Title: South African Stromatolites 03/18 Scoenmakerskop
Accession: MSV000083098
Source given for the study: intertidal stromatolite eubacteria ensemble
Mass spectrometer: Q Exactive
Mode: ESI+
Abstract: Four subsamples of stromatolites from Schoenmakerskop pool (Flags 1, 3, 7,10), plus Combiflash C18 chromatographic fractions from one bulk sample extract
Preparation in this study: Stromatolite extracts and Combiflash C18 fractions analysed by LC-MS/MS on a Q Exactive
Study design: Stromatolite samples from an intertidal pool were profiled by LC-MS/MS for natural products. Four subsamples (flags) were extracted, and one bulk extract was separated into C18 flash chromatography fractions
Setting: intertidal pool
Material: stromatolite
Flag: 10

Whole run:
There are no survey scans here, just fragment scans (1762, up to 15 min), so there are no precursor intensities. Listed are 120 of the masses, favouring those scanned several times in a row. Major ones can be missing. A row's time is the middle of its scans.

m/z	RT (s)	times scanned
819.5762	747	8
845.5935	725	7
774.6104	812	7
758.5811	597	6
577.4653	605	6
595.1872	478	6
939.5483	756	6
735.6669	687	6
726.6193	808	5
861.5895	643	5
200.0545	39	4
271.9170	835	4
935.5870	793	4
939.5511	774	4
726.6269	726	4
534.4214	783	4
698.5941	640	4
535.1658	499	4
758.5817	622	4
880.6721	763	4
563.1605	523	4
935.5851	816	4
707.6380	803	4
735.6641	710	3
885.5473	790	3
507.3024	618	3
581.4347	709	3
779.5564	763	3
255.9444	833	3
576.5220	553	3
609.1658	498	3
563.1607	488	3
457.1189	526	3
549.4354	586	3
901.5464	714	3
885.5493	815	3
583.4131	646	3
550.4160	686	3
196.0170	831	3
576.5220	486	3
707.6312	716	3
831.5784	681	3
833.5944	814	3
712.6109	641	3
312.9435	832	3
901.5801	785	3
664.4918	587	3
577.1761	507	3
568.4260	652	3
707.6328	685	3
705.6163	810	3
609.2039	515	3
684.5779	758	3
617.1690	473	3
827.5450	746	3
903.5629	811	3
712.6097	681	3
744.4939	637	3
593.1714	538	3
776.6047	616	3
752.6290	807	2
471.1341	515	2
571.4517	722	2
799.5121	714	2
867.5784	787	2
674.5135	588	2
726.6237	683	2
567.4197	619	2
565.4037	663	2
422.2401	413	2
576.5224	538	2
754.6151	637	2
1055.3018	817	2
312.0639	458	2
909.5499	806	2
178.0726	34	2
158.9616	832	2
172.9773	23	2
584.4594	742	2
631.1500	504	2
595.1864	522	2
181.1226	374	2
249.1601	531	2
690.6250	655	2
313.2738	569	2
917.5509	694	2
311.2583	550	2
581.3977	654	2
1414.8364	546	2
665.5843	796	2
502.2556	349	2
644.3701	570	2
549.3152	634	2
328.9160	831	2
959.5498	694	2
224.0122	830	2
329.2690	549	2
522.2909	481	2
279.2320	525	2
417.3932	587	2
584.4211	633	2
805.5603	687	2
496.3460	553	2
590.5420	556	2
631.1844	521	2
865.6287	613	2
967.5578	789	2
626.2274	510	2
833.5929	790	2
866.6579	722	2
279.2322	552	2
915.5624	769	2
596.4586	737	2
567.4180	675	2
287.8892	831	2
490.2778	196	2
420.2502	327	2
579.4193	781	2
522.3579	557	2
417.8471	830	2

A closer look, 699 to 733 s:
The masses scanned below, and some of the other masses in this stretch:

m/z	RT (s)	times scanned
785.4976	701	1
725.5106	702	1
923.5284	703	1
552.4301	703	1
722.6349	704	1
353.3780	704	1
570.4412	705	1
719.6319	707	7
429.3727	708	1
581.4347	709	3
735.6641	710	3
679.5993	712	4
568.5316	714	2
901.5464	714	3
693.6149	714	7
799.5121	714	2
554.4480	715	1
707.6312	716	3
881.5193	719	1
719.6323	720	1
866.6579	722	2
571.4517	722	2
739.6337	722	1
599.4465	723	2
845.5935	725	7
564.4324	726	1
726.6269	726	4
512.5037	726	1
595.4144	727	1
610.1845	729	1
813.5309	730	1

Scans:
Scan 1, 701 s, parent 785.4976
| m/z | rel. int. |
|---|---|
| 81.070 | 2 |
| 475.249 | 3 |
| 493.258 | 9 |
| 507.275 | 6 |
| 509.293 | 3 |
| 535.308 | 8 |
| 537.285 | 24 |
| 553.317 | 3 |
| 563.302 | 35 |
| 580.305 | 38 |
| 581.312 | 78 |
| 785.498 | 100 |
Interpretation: Likely formula C50H64N4O4 ([M+H]+, ion C50H65N4O4+). Class: Tetrapyrroles and derivatives.
Ranked candidates for C50H64N4O4 [M+H]+:
  26% CCCC1=C(C)c2cc3nc(cc4[nH]c(c5c6[nH]c(cc1n2)c(CC)c6C(O)=C5)C(CCC(=O)OCC=C(C)CCC=C(C)CCC=C(C)C)C4C)C(C)=C3C(C)O
  24% CCC1=C(C)c2cc3[nH]c(c(C)c4nc(c5c6[nH]c(cc1n2)c(CC)c6C(=O)C5)C(CCC(=O)OCC=C(C)CCC=C(C)CCC=C(C)C)C4C)c(C)c3C(C)O
  7% CC(C)=CCCC(C)=CCCC(C)=CCOC(=O)CCC1c2nc(cc3[nH]c(cc4nc(cc5[nH]c6c2CC(=O)c6c5C)C(CC(C)C)=C4C)c(C(C)O)c3C)C1C
  43% not listed
Peak assignments:
  785.498 = precursor
  581.312 = C35H41N4O4+
  580.305 = C35H40N4O4+•
  563.302 = C35H39N4O3+
  537.285 = C33H37N4O3+
  535.308 = C34H39N4O2+
  507.275 = C32H35N4O2+

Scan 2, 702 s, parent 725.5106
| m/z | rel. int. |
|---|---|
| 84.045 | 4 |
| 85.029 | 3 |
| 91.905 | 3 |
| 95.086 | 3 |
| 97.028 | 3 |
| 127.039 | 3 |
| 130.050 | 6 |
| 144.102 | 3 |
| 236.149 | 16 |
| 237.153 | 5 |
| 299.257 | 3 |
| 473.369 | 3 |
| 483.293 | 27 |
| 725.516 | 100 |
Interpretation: Fragments with one fitting formula: 144.102 C7H14NO2+, 130.050 C5H8NO3+, 97.028 C5H5O2+, 95.086 C7H11+, 85.029 C4H5O2+, 84.045 C4H6NO+.

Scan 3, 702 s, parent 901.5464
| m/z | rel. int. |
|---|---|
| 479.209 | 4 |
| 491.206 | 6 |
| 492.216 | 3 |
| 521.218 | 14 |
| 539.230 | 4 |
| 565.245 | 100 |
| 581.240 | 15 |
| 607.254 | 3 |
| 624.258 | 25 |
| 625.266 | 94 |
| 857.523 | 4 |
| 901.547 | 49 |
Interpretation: Likely formula C55H72N4O7 ([M+H]+, ion C55H73N4O7+). This scan alone may not settle the call.
Ranked candidates for C55H72N4O7 [M+H]+:
  22% C=Cc1c(C)c2cc3nc(c4c5[nH]c(cc6nc(cc1[nH]2)C(C=O)=C6CC)c(C)c5C(=O)C4(O)C(=O)OC)C(CCC(=O)OCC=C(C)CCCC(C)CCCC(C)CCCC(C)C)C3C
  78% not listed
Peak assignments:
  901.547 = precursor
  857.523 = C53H69N4O6+ (C2H4O lost)
  625.266 = C35H37N4O7+
  624.258 = C35H36N4O7+•
  581.240 = C33H33N4O6+
  565.245 = C33H33N4O5+
  521.218 = C31H29N4O4+

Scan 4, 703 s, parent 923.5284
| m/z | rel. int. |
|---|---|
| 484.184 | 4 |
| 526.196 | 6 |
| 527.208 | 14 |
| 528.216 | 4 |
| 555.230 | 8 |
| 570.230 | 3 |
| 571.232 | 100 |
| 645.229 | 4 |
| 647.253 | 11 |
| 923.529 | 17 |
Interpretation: Best ion formula, uncertain: C55H72N4NaO7+. Another ion of the same compound would help confirm this.
Peak assignments:
  923.529 = precursor
  647.253 = C37H35N4O7+
  555.230 = C36H31N2O4+

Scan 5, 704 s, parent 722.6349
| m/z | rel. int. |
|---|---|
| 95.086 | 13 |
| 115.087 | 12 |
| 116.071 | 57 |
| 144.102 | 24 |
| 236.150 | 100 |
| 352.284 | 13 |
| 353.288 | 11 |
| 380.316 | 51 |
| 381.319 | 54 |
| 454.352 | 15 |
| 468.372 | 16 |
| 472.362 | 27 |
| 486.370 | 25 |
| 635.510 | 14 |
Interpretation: Fragments with one fitting formula: 144.102 C7H14NO2+, 116.071 C5H10NO2+, 115.087 C5H11N2O+, 95.086 C7H11+.

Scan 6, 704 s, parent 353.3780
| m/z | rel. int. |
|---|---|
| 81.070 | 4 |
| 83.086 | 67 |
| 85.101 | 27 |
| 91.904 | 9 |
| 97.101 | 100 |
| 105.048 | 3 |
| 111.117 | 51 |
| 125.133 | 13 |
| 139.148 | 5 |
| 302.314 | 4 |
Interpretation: Likely formula C24H48O ([M+H]+, ion C24H49O+). Class: Fatty Acyls.
Peak assignments:
  139.148 = C10H19+
  125.133 = C9H17+
  111.117 = C8H15+
  97.101 = C7H13+
  85.101 = C6H13+
  83.086 = C6H11+

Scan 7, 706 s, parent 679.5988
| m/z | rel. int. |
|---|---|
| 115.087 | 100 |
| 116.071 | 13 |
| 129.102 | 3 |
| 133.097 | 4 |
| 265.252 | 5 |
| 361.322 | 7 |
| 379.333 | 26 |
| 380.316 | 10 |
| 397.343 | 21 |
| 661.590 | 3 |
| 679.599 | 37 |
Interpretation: Likely formula C41H78N2O5 ([M+H]+, ion C41H79N2O5+). Class: Carboxylic acids and derivatives.
Ranked candidates for C41H78N2O5 [M+H]+:
  10% CCCCCCCCC=CCCCCCCCC(=O)OC(CCCCCCCCCCCCCCC)CC(=O)NC(CCCN)C(=O)O (in silico)
  10% CCCCCCCCC=CCCCCCCCC(=O)OC(CCCCCCCCC)CCCCCCCC(=O)NC(CCCN)C(=O)O
  80% not listed
Peak assignments:
  679.599 = precursor
  397.343 = C23H45N2O3+
  380.316 = C23H42NO3+
  379.333 = C23H43N2O2+
  361.322 = C23H41N2O+
  265.252 = C18H33O+
  133.097 = C5H13N2O2+
  116.071 = C5H10NO2+
  115.087 = C5H11N2O+

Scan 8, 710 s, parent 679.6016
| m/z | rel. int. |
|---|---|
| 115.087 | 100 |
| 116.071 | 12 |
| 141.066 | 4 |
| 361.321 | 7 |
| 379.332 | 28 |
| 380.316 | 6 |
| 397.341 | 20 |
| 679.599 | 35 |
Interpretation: Likely formula C41H78N2O5 ([M+H]+, ion C41H79N2O5+). Class: Carboxylic acids and derivatives.
Ranked candidates for C41H78N2O5 [M+H]+:
  10% CCCCCCCCC=CCCCCCCCC(=O)OC(CCCCCCCCCCCCCCC)CC(=O)NC(CCCN)C(=O)O (in silico)
  10% CCCCCCCCC=CCCCCCCCC(=O)OC(CCCCCCCCC)CCCCCCCC(=O)NC(CCCN)C(=O)O
  80% not listed
Peak assignments:
  679.599 = precursor
  397.341 = C23H45N2O3+
  380.316 = C23H42NO3+
  379.332 = C23H43N2O2+
  361.321 = C23H41N2O+
  116.071 = C5H10NO2+
  115.087 = C5H11N2O+

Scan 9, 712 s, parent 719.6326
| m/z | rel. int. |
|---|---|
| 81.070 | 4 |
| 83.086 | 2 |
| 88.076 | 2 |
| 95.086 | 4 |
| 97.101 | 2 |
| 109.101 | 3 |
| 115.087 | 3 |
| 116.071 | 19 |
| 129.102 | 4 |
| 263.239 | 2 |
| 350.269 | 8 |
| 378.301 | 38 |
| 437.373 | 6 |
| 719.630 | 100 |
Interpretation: Best ion formula, uncertain: C44H83N2O5+.
Peak assignments:
  719.630 = precursor
  437.373 = C26H49N2O3+
  378.301 = C23H40NO3+
  350.269 = C21H36NO3+
  129.102 = C6H13N2O+
  116.071 = C5H10NO2+
  115.087 = C5H11N2O+
  109.101 = C8H13+
  97.101 = C7H13+
  95.086 = C7H11+
  88.076 = C4H10NO+
  83.086 = C6H11+
  81.070 = C6H9+

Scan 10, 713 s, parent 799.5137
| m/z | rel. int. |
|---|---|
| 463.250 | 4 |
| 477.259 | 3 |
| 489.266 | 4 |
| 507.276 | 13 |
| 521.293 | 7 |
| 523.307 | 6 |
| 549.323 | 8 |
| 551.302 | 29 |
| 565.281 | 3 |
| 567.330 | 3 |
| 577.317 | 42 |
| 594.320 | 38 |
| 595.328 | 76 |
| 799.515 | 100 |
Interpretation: Best ion formula, uncertain: C51H67N4O4+.
Ranked candidates for C51H66N4O4 [M+H]+:
  12% CCCC1=C(C)c2cc3[nH]c(c(C)c4nc(c5c6[nH]c(cc1n2)c(CC)c6C(=O)C5)C(CCC(=O)OCC=C(C)CCC=C(C)CCC=C(C)C)C4C)c(C)c3C(C)O
  9% CCC1=C2C=C3N=C(C=C4N=C(C=C5NC(=C6CC(O)=C1C6=N2)C(CCC(=O)OCC=C(C)CCC=C(C)CCC=C(C)C)C5C)C(C)=C4C(C)O)C(C)=C3CC(C)C
  79% not listed
Peak assignments:
  799.515 = precursor
  595.328 = C36H43N4O4+
  594.320 = C36H42N4O4+•
  577.317 = C36H41N4O3+
  551.302 = C34H39N4O3+
  549.323 = C35H41N4O2+
  523.307 = C33H39N4O2+
  507.276 = C32H35N4O2+
  489.266 = C32H33N4O+
  463.250 = C30H31N4O+

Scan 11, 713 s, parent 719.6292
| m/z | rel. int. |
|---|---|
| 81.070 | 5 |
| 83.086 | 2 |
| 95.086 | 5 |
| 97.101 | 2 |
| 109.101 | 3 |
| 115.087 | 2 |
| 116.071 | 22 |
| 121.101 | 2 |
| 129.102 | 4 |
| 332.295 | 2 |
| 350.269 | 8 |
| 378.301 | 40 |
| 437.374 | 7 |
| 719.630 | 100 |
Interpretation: Best ion formula, uncertain: C44H83N2O5+.
Peak assignments:
  719.630 = precursor
  437.374 = C26H49N2O3+
  378.301 = C23H40NO3+
  350.269 = C21H36NO3+
  332.295 = C22H38NO+
  129.102 = C6H13N2O+
  121.101 = C9H13+
  116.071 = C5H10NO2+
  115.087 = C5H11N2O+
  109.101 = C8H13+
  97.101 = C7H13+
  95.086 = C7H11+
  83.086 = C6H11+
  81.070 = C6H9+

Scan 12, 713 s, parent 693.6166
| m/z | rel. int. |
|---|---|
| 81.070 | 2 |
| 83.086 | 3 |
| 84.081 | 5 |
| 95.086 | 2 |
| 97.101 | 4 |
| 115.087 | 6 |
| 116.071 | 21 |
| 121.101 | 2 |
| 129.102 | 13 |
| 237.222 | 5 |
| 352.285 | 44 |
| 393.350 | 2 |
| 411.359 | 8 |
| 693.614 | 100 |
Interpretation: Likely formula C42H80N2O5 ([M+H]+, ion C42H81N2O5+). Class: Carboxylic acids and derivatives.
Ranked candidates for C42H80N2O5 [M+H]+:
  14% CCCCCCCCC=CCCCCCCCC(=O)OC(CCCCCCCCCC)CCCCCCCC(=O)NC(CCCN)C(=O)O
  7% CCCCCCCCC=CCCCCCCCC(=O)OC(CCCCCCCCCCCCCCCC)CC(=O)NC(CCCN)C(=O)O (in silico)
  5% CCCCCCCCCCCCCCCC(CC(=O)NC(CCCN)C(=O)O)OC(=O)CCCCCCCCCC1CC1CCCCCC
  74% not listed
Peak assignments:
  693.614 = precursor
  411.359 = C24H47N2O3+
  393.350 = C24H45N2O2+
  352.285 = C21H38NO3+
  237.222 = C16H29O+
  129.102 = C6H13N2O+
  121.101 = C9H13+
  116.071 = C5H10NO2+
  115.087 = C5H11N2O+
  97.101 = C7H13+
  95.086 = C7H11+
  84.081 = C5H10N+
  83.086 = C6H11+
  81.070 = C6H9+

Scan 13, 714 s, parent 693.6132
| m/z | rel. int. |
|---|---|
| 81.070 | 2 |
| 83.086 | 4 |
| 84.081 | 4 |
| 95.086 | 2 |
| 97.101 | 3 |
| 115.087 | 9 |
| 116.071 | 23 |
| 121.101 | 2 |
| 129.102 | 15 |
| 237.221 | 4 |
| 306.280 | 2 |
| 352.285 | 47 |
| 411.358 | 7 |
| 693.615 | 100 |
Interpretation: Likely formula C42H80N2O5 ([M+H]+, ion C42H81N2O5+). Class: Carboxylic acids and derivatives. This scan alone may not settle the call.
Ranked candidates for C42H80N2O5 [M+H]+:
  12% CCCCCCCCC=CCCCCCCCC(=O)OC(CCCCCCCCCC)CCCCCCCC(=O)NC(CCCN)C(=O)O
  5% CCCCCCCCC=CCCCCCCCC(=O)OC(CCCCCCCCCCCCCCCC)CC(=O)NC(CCCN)C(=O)O (in silico)
  4% CCCCCCCCCCCCCCCC(CC(=O)NC(CCCN)C(=O)O)OC(=O)CCCCCCCCCC1CC1CCCCCC
  79% not listed
Peak assignments:
  693.615 = precursor
  411.358 = C24H47N2O3+
  352.285 = C21H38NO3+
  306.280 = C20H36NO+
  237.221 = C16H29O+
  129.102 = C6H13N2O+
  121.101 = C9H13+
  116.071 = C5H10NO2+
  115.087 = C5H11N2O+
  97.101 = C7H13+
  95.086 = C7H11+
  84.081 = C5H10N+
  83.086 = C6H11+
  81.070 = C6H9+

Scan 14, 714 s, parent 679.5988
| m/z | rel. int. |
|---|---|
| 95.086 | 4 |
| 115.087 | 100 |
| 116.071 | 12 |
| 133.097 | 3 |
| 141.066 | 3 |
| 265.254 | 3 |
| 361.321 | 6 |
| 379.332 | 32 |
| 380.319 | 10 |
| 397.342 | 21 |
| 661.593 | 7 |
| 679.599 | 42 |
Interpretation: Likely formula C41H78N2O5 ([M+H]+, ion C41H79N2O5+). Class: Carboxylic acids and derivatives.
Ranked candidates for C41H78N2O5 [M+H]+:
  10% CCCCCCCCC=CCCCCCCCC(=O)OC(CCCCCCCCCCCCCCC)CC(=O)NC(CCCN)C(=O)O (in silico)
  10% CCCCCCCCC=CCCCCCCCC(=O)OC(CCCCCCCCC)CCCCCCCC(=O)NC(CCCN)C(=O)O
  80% not listed
Peak assignments:
  679.599 = precursor
  397.342 = C23H45N2O3+
  379.332 = C23H43N2O2+
  361.321 = C23H41N2O+
  116.071 = C5H10NO2+
  115.087 = C5H11N2O+

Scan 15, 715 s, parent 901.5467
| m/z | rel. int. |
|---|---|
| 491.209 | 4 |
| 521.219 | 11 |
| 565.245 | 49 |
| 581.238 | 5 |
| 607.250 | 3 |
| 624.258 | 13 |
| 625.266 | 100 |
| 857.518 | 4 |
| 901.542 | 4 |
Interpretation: Likely formula C55H72N4O7 ([M+H]+, ion C55H73N4O7+). This scan alone may not settle the call.
Ranked candidates for C55H72N4O7 [M+H]+:
  25% C=Cc1c(C)c2cc3nc(c4c5[nH]c(cc6nc(cc1[nH]2)C(C=O)=C6CC)c(C)c5C(=O)C4(O)C(=O)OC)C(CCC(=O)OCC=C(C)CCCC(C)CCCC(C)CCCC(C)C)C3C
  75% not listed
Peak assignments:
  901.542 = precursor
  625.266 = C35H37N4O7+
  624.258 = C35H36N4O7+•
  581.238 = C33H33N4O6+
  565.245 = C33H33N4O5+
  521.219 = C31H29N4O4+

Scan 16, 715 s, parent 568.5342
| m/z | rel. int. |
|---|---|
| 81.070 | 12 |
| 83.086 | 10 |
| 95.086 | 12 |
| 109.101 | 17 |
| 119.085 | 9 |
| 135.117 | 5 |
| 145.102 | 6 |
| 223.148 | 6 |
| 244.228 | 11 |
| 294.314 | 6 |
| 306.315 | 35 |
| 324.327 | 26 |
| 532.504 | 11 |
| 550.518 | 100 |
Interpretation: [M+H]+ of Cer 35:1;O3, C35H69NO4.
Peak assignments:
  550.518 = C35H68NO3+ (H2O lost)
  324.327 = C21H42NO+
  306.315 = C21H40N+
  244.228 = C14H30NO2+
  145.102 = C11H13+
  135.117 = C10H15+
  119.085 = C9H11+
  109.101 = C8H13+
  95.086 = C7H11+
  83.086 = C6H11+
  81.070 = C6H9+

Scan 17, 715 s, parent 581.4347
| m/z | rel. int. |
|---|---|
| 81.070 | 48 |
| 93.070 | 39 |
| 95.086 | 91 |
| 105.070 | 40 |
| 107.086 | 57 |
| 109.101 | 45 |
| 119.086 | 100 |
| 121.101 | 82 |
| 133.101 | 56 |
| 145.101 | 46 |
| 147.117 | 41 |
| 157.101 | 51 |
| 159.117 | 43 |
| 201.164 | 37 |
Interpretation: Likely formula C41H56O2 ([M+H]+, ion C41H57O2+).
Peak assignments:
  201.164 = C15H21+
  159.117 = C12H15+
  157.101 = C12H13+
  147.117 = C11H15+
  145.101 = C11H13+
  133.101 = C10H13+
  121.101 = C9H13+
  119.086 = C9H11+
  109.101 = C8H13+
  107.086 = C8H11+
  105.070 = C8H9+
  95.086 = C7H11+
  93.070 = C7H9+
  81.070 = C6H9+

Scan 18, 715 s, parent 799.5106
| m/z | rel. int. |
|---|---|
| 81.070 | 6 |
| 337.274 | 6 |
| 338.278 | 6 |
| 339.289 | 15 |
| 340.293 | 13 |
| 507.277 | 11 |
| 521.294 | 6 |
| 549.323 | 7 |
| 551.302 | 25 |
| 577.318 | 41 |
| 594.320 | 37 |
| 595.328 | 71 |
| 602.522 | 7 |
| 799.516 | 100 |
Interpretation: Fragments with one fitting formula: 81.070 C6H9+.

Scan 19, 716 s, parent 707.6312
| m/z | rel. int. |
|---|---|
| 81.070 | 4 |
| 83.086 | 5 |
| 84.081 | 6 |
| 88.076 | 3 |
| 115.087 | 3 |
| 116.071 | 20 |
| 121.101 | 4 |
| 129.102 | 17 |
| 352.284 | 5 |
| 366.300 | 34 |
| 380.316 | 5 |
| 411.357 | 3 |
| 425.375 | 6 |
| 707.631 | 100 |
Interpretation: Tentative formulas, best first: C43H83N2O5+ 0.51. Assuming C43H83N2O5+: assigned product ions: 425.375 C25H49N2O3+, 411.357 C24H47N2O3+, 380.316 C23H42NO3+, 366.300 C22H40NO3+, 352.284 C21H38NO3+, 129.102 C6H13N2O+, 121.101 C9H13+, 116.071 C5H10NO2+, 115.087 C5H11N2O+, 88.076 C4H10NO+, 84.081 C5H10N+, 83.086 C6H11+, 81.070 C6H9+.

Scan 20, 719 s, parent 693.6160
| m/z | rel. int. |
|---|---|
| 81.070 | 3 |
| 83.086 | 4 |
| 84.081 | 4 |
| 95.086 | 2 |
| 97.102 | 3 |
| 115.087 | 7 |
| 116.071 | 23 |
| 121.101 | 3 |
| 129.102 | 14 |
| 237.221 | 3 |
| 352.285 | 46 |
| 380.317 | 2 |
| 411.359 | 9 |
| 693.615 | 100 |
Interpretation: Likely formula C42H80N2O5 ([M+H]+, ion C42H81N2O5+). Class: Carboxylic acids and derivatives. This scan alone may not settle the call.
Ranked candidates for C42H80N2O5 [M+H]+:
  10% CCCCCCCCC=CCCCCCCCC(=O)OC(CCCCCCCCCC)CCCCCCCC(=O)NC(CCCN)C(=O)O
  5% CCCCCCCCC=CCCCCCCCC(=O)OC(CCCCCCCCCCCCCCCC)CC(=O)NC(CCCN)C(=O)O (in silico)
  3% CCCCCCCCCCCCCCCC(CC(=O)NC(CCCN)C(=O)O)OC(=O)CCCCCCCCCC1CC1CCCCCC
  82% not listed
Peak assignments:
  693.615 = precursor
  411.359 = C24H47N2O3+
  380.317 = C23H42NO3+
  352.285 = C21H38NO3+
  237.221 = C16H29O+
  129.102 = C6H13N2O+
  121.101 = C9H13+
  116.071 = C5H10NO2+
  115.087 = C5H11N2O+
  97.102 = C7H13+
  95.086 = C7H11+
  84.081 = C5H10N+
  83.086 = C6H11+
  81.070 = C6H9+

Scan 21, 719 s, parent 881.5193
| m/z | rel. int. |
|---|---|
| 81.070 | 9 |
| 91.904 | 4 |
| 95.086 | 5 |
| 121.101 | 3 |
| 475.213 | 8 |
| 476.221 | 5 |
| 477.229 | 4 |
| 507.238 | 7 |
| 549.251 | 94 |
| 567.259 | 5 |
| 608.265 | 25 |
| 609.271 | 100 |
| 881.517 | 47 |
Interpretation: Fragments with one fitting formula: 95.086 C7H11+, 81.070 C6H9+.

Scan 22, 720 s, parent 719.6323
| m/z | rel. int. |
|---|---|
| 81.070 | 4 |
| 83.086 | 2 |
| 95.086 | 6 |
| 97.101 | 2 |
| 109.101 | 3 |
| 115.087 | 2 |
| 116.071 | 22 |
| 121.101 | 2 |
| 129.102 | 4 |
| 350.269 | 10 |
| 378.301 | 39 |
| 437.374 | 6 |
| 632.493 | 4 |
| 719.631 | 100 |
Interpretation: Best ion formula, uncertain: C44H83N2O5+.
Peak assignments:
  719.631 = precursor
  437.374 = C26H49N2O3+
  378.301 = C23H40NO3+
  350.269 = C21H36NO3+
  129.102 = C6H13N2O+
  121.101 = C9H13+
  116.071 = C5H10NO2+
  115.087 = C5H11N2O+
  109.101 = C8H13+
  97.101 = C7H13+
  95.086 = C7H11+
  83.086 = C6H11+
  81.070 = C6H9+

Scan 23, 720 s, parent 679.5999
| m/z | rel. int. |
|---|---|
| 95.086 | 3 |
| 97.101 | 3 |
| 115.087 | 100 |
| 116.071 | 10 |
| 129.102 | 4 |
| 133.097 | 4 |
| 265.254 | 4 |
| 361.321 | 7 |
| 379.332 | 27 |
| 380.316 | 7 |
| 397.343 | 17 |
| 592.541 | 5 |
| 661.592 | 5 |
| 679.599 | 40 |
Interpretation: Likely formula C41H78N2O5 ([M+H]+, ion C41H79N2O5+). Class: Carboxylic acids and derivatives.
Ranked candidates for C41H78N2O5 [M+H]+:
  10% CCCCCCCCC=CCCCCCCCC(=O)OC(CCCCCCCCCCCCCCC)CC(=O)NC(CCCN)C(=O)O (in silico)
  10% CCCCCCCCC=CCCCCCCCC(=O)OC(CCCCCCCCC)CCCCCCCC(=O)NC(CCCN)C(=O)O
  80% not listed
Peak assignments:
  679.599 = precursor
  397.343 = C23H45N2O3+
  380.316 = C23H42NO3+
  379.332 = C23H43N2O2+
  361.321 = C23H41N2O+
  116.071 = C5H10NO2+
  115.087 = C5H11N2O+

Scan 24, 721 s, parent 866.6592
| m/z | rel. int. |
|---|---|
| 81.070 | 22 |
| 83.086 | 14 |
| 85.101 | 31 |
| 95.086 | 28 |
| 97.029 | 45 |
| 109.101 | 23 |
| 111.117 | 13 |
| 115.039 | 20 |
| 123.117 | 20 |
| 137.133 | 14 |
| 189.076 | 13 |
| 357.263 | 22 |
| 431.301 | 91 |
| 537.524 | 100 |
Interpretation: Fragments with one fitting formula: 137.133 C10H17+, 123.117 C9H15+, 115.039 C5H7O3+, 111.117 C8H15+, 109.101 C8H13+, 97.029 C5H5O2+, 95.086 C7H11+, 85.101 C6H13+, 83.086 C6H11+, 81.070 C6H9+.

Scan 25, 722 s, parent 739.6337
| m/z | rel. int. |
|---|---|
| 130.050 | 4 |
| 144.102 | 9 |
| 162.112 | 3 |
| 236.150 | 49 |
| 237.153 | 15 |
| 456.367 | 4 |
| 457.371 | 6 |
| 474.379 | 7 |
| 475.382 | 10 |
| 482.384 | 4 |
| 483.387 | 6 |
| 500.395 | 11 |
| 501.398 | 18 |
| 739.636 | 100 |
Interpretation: Fragments with one fitting formula: 144.102 C7H14NO2+, 130.050 C5H8NO3+.

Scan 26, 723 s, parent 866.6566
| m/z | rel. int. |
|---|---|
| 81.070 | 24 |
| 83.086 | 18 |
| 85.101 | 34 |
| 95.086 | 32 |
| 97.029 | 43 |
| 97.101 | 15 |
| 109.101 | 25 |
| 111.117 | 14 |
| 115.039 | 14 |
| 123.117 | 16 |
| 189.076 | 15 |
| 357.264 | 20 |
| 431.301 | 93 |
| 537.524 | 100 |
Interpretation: Fragments with one fitting formula: 123.117 C9H15+, 115.039 C5H7O3+, 111.117 C8H15+, 109.101 C8H13+, 97.101 C7H13+, 97.029 C5H5O2+, 95.086 C7H11+, 85.101 C6H13+, 83.086 C6H11+, 81.070 C6H9+.

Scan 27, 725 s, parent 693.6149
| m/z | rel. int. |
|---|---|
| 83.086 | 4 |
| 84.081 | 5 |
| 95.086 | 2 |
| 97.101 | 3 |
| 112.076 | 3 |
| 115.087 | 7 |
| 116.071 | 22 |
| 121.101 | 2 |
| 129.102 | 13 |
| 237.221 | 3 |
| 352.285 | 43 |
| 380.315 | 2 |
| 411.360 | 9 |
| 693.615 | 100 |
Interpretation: Likely formula C42H80N2O5 ([M+H]+, ion C42H81N2O5+). Class: Carboxylic acids and derivatives.
Ranked candidates for C42H80N2O5 [M+H]+:
  6% CCCCCCCCC=CCCCCCCCC(=O)OC(CCCCCCCCCC)CCCCCCCC(=O)NC(CCCN)C(=O)O
  6% CCCCCCCCCCCCCCCC(CC(=O)NC(CCCN)C(=O)O)OC(=O)CCCCCCCCCC1CC1CCCCCC
  4% CCCCCCCCCC=CCCCCCCCC(=O)OC(CCCCCCCCC)CCCCCCCC(=O)NC(CCCN)C(=O)O
  84% not listed
Peak assignments:
  693.615 = precursor
  411.360 = C24H47N2O3+
  380.315 = C23H42NO3+
  352.285 = C21H38NO3+
  237.221 = C16H29O+
  129.102 = C6H13N2O+
  121.101 = C9H13+
  116.071 = C5H10NO2+
  115.087 = C5H11N2O+
  112.076 = C6H10NO+
  97.101 = C7H13+
  95.086 = C7H11+
  84.081 = C5H10N+
  83.086 = C6H11+

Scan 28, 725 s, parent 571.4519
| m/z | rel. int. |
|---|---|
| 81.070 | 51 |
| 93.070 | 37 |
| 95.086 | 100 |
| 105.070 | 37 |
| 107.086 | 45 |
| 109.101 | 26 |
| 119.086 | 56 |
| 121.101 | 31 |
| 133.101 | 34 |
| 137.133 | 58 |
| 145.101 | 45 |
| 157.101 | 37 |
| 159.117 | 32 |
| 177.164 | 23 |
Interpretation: Best ion formula, uncertain: C40H59O2+. Class: Prenol lipids.
Peak assignments:
  177.164 = C13H21+
  159.117 = C12H15+
  157.101 = C12H13+
  145.101 = C11H13+
  137.133 = C10H17+
  133.101 = C10H13+
  121.101 = C9H13+
  119.086 = C9H11+
  109.101 = C8H13+
  107.086 = C8H11+
  105.070 = C8H9+
  95.086 = C7H11+
  93.070 = C7H9+
  81.070 = C6H9+

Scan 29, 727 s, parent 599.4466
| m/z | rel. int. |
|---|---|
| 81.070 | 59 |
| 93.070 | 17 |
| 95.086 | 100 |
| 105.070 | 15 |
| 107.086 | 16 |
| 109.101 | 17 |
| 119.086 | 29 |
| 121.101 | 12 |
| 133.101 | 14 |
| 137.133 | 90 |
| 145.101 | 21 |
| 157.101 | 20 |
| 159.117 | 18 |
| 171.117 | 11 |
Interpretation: Tentative formulas, best first: C41H59O3+ 0.83. If right, neutral C41H58O3, [M+H]+. Assuming C41H59O3+: assigned ions: 171.117 C13H15+, 159.117 C12H15+, 157.101 C12H13+, 145.101 C11H13+, 137.133 C10H17+, 133.101 C10H13+, 121.101 C9H13+, 119.086 C9H11+, 109.101 C8H13+, 107.086 C8H11+, 105.070 C8H9+, 95.086 C7H11+, 93.070 C7H9+, 81.070 C6H9+.

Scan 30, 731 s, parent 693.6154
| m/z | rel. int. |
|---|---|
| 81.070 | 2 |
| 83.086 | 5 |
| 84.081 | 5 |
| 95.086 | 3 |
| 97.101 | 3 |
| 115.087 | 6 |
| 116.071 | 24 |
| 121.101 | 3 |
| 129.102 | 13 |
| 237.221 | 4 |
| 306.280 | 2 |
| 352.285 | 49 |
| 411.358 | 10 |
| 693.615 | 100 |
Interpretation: Likely formula C42H80N2O5 ([M+H]+, ion C42H81N2O5+). Class: Carboxylic acids and derivatives. This scan alone may not settle the call.
Ranked candidates for C42H80N2O5 [M+H]+:
  10% CCCCCCCCC=CCCCCCCCC(=O)OC(CCCCCCCCCC)CCCCCCCC(=O)NC(CCCN)C(=O)O
  5% CCCCCCCCC=CCCCCCCCC(=O)OC(CCCCCCCCCCCCCCCC)CC(=O)NC(CCCN)C(=O)O (in silico)
  3% CCCCCCCCCCCCCCCC(CC(=O)NC(CCCN)C(=O)O)OC(=O)CCCCCCCCCC1CC1CCCCCC
  82% not listed
Peak assignments:
  693.615 = precursor
  411.358 = C24H47N2O3+
  352.285 = C21H38NO3+
  306.280 = C20H36NO+
  237.221 = C16H29O+
  129.102 = C6H13N2O+
  121.101 = C9H13+
  116.071 = C5H10NO2+
  115.087 = C5H11N2O+
  97.101 = C7H13+
  95.086 = C7H11+
  84.081 = C5H10N+
  83.086 = C6H11+
  81.070 = C6H9+

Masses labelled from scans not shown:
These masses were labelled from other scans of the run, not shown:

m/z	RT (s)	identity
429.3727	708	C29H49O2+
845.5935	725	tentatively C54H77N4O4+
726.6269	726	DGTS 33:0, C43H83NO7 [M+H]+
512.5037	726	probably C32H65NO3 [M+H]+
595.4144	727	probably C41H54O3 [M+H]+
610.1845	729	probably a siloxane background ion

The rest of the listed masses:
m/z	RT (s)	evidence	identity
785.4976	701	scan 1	probably C50H64N4O4 [M+H]+
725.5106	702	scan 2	unknown
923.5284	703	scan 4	tentatively C55H72N4NaO7+
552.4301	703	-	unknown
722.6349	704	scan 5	unknown
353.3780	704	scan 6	probably C24H48O [M+H]+
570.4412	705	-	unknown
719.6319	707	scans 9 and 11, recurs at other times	tentatively C44H83N2O5+ (perhaps background, or a peak's tail)
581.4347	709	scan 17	probably C41H56O2 [M+H]+
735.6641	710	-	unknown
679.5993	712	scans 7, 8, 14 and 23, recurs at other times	probably C41H78N2O5 [M+H]+ (perhaps background, or a peak's tail)
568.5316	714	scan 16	Cer 35:1;O3, C35H69NO4 [M+H]+
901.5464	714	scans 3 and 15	probably C55H72N4O7 [M+H]+
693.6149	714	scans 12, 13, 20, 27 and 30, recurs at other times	probably C42H80N2O5 [M+H]+ (perhaps background, or a peak's tail)
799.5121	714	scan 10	tentatively C51H67N4O4+
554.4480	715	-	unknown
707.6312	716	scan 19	unknown
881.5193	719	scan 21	unknown
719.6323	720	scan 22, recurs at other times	tentatively C44H83N2O5+ (perhaps background, or a peak's tail)
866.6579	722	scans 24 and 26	unknown
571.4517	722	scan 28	tentatively C40H59O2+
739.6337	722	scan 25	unknown
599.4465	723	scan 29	unknown
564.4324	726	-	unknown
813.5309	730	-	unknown